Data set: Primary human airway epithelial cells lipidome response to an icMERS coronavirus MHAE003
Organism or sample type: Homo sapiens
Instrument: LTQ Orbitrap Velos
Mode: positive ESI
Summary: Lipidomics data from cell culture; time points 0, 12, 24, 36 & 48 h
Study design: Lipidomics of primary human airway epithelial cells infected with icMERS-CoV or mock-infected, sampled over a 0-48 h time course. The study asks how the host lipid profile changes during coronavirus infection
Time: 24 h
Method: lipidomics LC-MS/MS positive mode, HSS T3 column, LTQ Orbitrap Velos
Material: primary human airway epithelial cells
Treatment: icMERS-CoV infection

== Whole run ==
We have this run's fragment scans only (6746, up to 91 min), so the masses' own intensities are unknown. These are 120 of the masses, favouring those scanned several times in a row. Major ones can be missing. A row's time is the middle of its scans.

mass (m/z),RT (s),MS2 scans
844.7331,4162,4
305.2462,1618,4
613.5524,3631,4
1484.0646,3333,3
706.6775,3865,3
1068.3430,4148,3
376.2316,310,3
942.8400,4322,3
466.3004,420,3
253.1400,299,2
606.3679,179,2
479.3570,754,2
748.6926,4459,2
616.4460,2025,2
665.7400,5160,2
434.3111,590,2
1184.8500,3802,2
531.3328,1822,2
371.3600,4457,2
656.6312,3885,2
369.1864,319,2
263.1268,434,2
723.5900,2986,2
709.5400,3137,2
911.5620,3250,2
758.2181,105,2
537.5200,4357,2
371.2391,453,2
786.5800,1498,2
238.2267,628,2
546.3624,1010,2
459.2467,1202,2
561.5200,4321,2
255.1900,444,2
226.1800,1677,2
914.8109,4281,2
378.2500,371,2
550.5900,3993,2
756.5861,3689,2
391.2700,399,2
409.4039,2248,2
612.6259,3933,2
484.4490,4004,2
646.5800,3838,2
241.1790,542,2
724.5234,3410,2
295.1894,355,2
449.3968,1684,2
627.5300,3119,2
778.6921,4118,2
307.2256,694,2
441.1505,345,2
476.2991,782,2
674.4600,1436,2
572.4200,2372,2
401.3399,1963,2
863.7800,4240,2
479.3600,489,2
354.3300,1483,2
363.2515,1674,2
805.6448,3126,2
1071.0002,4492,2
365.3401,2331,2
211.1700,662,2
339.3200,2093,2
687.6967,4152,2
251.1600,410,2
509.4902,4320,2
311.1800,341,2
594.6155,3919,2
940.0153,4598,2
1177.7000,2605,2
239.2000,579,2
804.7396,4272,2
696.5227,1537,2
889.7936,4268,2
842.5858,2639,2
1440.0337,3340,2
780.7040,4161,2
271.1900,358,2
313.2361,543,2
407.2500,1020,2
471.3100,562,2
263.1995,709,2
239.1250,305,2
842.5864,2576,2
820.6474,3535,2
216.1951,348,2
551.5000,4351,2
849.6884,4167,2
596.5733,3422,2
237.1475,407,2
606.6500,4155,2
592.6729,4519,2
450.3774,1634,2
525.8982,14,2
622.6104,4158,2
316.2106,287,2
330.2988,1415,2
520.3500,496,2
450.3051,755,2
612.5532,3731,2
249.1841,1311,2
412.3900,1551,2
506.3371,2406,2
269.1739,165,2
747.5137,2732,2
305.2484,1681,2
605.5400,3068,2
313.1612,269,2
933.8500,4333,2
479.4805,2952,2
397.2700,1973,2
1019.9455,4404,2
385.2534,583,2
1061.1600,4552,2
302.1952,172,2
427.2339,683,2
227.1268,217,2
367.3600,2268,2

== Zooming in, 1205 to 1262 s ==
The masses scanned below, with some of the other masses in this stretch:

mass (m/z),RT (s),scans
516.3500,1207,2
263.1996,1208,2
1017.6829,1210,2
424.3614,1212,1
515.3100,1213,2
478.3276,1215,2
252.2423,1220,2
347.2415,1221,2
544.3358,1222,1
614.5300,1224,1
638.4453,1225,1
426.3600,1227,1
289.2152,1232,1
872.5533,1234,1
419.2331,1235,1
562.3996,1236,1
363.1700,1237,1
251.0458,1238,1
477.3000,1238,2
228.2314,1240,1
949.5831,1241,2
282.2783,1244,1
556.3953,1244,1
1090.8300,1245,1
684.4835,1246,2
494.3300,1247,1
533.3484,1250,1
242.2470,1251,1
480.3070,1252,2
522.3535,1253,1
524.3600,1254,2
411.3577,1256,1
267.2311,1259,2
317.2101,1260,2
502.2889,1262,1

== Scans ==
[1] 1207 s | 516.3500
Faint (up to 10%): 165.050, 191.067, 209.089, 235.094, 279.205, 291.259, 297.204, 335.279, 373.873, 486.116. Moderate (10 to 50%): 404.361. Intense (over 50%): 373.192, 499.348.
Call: The ion is C27H50NO8+. This scan alone may not settle the call. Some main peaks are unassigned, so the spectrum may be mixed.

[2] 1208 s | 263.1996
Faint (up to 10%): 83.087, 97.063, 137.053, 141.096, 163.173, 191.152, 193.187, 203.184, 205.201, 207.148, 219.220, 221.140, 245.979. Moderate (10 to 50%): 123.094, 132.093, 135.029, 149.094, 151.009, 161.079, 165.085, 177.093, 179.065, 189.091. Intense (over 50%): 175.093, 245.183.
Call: The ion is C17H27O2+. This scan alone may not settle the call. Some main peaks are unassigned, so the spectrum may be mixed.

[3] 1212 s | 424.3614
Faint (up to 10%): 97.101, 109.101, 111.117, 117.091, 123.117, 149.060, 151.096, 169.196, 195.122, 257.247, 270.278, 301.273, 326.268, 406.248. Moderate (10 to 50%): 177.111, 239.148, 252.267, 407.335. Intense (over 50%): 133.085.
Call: [M+NH4]+ of C22H46O6; probably Laureth-5, CCCCCCCCCCCCOCCOCCOCCOCCOCCO or a near isomer. Class: Organooxygen compounds.
Fragment ions: 111.117: C8H15+; 151.096: C6H15O4+; 195.122: C8H19O5+; 239.148: C10H23O6+; 407.335: C22H47O6+

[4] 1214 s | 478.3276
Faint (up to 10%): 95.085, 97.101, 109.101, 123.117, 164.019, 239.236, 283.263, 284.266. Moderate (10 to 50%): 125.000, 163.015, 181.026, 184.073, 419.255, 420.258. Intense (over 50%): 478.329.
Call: Likely the lipid LPC O-16:2 (C24H48NO6P, [M+H]+).
Fragment ions: 95.085: C7H11+; 109.101: C8H13+; 123.117: C9H15+; 125.000: C2H6O4P+; 163.015: C5H8O4P+; 181.026: C5H10O5P+; 184.073: C5H15NO4P+; 239.236: C16H31O+; 283.263: C18H35O2+; 419.255: C21H40O6P+; 478.329: C24H49NO6P+ (precursor)

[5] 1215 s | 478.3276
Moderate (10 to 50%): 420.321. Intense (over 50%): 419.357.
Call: The ion is C24H49NO6P+. This scan alone may not settle the call.

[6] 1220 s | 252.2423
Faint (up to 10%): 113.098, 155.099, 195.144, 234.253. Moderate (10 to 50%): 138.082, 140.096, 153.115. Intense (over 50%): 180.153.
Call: The ion is C15H30N3+. This scan alone may not settle the call. Some main peaks are unassigned, so the spectrum may be mixed.

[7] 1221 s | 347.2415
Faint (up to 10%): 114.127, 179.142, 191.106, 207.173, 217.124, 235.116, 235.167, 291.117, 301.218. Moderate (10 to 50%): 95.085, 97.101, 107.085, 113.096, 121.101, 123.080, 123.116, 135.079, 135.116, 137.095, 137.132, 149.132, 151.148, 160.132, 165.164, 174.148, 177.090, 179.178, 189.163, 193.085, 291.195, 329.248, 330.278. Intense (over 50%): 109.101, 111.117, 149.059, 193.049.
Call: By mass alone: 165.164 C12H21+, 151.148 C11H19+, 149.132 C11H17+, 137.132 C10H17+, 135.116 C10H15+, 123.116 C9H15+, 121.101 C9H13+, 114.127 C7H16N+, 111.117 C8H15+, 109.101 C8H13+, 107.085 C8H11+, 97.101 C7H13+, 95.085 C7H11+.

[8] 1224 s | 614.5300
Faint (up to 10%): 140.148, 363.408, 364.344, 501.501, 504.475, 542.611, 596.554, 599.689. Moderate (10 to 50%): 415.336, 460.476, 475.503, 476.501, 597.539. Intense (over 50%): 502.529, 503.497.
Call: Likely inorganic or metal-containing ion.

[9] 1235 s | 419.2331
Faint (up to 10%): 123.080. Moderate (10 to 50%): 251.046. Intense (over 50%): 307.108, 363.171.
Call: [M+H]+ of C24H35O4P; a weak lead is CC(C)(C)c1ccc(OP(=O)(O)Oc2ccccc2C(C)(C)C)c(C(C)(C)C)c1 or something close to it. Class: Organic phosphoric acids and derivatives.
Chance of each structure for C24H35O4P [M+H]+: CC(C)(C)c1ccc(OP(=O)(O)Oc2ccccc2C(C)(C)C)c(C(C)(C)C)c1 (0.11); CC(C)(C)c1ccc(OP(=O)(O)Oc2ccc(C(C)(C)C)cc2C(C)(C)C)cc1 (in silico) (0.05); something else (0.84)
Fragment ions: 251.046: C12H12O4P+; 307.108: C16H20O4P+; 363.171: C20H28O4P+

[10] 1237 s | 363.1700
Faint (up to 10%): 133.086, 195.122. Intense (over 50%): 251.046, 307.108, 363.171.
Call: C20H28O4P+; most likely C20H27O4P as [M+H]+. No structure assigned. Class: Organic phosphoric acids and derivatives.
Chance of each structure for C20H27O4P [M+H]+: bis(4-tert-butylphenyl) hydrogen phosphate, CC(C)(C)c1ccc(OP(=O)(O)Oc2ccc(C(C)(C)C)cc2)cc1 (0.28); bis(2-tert-butylphenyl) hydrogen phosphate, CC(C)(C)c1ccccc1OP(=O)(O)Oc1ccccc1C(C)(C)C (0.08); something else (0.64)
Fragment ions: 251.046: C12H12O4P+; 307.108: C16H20O4P+; 363.171: C20H28O4P+ (precursor)

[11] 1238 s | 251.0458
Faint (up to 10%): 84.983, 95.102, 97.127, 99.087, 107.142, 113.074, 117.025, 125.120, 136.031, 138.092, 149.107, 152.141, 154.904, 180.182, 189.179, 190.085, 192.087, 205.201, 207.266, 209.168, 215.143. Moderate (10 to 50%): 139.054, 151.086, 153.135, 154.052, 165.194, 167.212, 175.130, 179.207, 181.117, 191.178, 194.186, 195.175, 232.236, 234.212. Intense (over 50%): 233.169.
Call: Unassigned.

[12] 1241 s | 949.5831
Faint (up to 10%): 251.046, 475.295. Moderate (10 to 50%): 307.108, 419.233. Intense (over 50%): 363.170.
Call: Ion formula probably C56H87O8P2+.

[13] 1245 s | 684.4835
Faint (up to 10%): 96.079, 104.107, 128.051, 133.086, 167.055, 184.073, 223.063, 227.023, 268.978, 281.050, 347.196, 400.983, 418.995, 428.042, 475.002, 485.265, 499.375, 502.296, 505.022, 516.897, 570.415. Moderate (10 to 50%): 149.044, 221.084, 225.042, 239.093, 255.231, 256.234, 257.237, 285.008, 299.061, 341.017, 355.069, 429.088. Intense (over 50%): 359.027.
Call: Likely siloxane background ion.

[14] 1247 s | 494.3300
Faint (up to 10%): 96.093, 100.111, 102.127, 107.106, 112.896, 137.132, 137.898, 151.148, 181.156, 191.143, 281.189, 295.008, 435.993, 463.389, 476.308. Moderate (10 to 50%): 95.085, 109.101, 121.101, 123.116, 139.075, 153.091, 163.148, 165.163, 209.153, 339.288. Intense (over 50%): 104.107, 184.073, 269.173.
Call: Formula candidates: C28H48NO4S+, score 0.13. By mass alone: 165.163 C12H21+, 163.148 C12H19+, 151.148 C11H19+, 137.132 C10H17+, 123.116 C9H15+, 121.101 C9H13+, 109.101 C8H13+, 104.107 C5H14NO+, 102.127 C6H16N+, 100.111 C6H14N+, 95.085 C7H11+. Commonly read as 104.107 (choline), though other structures fit.

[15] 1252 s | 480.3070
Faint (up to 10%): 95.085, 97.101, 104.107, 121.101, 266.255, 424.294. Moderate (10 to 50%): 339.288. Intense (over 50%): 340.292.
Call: The ion is C23H47NO7P+.

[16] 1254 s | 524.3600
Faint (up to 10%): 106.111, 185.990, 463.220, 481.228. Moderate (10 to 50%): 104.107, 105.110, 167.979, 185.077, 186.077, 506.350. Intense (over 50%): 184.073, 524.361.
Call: Ion formula probably C26H53NO7P+. The selected precursor is its M+2 isotope peak.

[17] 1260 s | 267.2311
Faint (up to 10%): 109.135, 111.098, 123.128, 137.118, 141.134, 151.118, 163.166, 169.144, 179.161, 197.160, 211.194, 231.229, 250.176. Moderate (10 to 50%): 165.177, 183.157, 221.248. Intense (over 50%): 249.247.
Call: The ion is C17H31O2+. This scan alone may not settle the call. Some main peaks are unassigned, so the spectrum may be mixed.

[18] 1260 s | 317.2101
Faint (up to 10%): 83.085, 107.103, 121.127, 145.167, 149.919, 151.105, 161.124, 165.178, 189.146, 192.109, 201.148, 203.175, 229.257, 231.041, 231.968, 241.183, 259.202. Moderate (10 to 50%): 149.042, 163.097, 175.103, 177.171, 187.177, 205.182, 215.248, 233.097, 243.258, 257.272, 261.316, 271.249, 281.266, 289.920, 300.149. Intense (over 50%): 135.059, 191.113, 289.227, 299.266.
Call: The ion is C20H29O3+. This scan alone may not settle the call. Some main peaks are unassigned, so the spectrum may be mixed.

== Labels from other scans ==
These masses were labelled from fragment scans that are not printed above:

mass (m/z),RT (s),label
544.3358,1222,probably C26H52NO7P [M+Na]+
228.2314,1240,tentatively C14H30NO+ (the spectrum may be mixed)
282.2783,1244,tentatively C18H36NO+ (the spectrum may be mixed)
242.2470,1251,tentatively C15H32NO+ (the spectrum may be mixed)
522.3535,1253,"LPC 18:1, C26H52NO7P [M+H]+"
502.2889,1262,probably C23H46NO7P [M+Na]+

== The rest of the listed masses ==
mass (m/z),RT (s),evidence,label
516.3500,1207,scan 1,probably C27H50NO8+ (the spectrum may be mixed)
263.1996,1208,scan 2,probably C17H27O2+ (the spectrum may be mixed)
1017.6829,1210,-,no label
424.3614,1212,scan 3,"likely Laureth-5 or an isomer, C22H46O6 [M+NH4]+, usually a lab contaminant"
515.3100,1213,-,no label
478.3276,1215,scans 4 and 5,"likely LPC O-16:2, C24H48NO6P [M+H]+"
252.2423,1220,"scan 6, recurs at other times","probably C15H30N3+ (the spectrum may be mixed) (perhaps background, or a peak's tail)"
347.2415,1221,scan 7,no label
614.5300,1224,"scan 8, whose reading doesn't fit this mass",no label
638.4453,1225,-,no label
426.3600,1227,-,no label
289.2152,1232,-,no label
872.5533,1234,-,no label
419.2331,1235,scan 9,"tentatively CC(C)(C)c1ccc(OP(=O)(O)Oc2ccccc2C(C)(C)C)c(C(C)(C)C)c1 or an isomer, C24H35O4P [M+H]+, usually a lab contaminant"
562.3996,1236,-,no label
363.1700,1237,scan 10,probably C20H27O4P [M+H]+
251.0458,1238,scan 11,no label
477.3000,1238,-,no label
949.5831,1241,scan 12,tentatively C56H87O8P2+
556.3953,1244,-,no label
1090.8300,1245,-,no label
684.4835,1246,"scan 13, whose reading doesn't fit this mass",no label
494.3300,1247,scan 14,no label
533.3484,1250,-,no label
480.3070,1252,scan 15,probably C23H47NO7P+
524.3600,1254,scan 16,perhaps an isotope peak of C26H53NO7P+
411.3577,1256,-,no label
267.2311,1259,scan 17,probably C17H31O2+ (the spectrum may be mixed)
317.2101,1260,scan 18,probably C20H29O3+ (the spectrum may be mixed)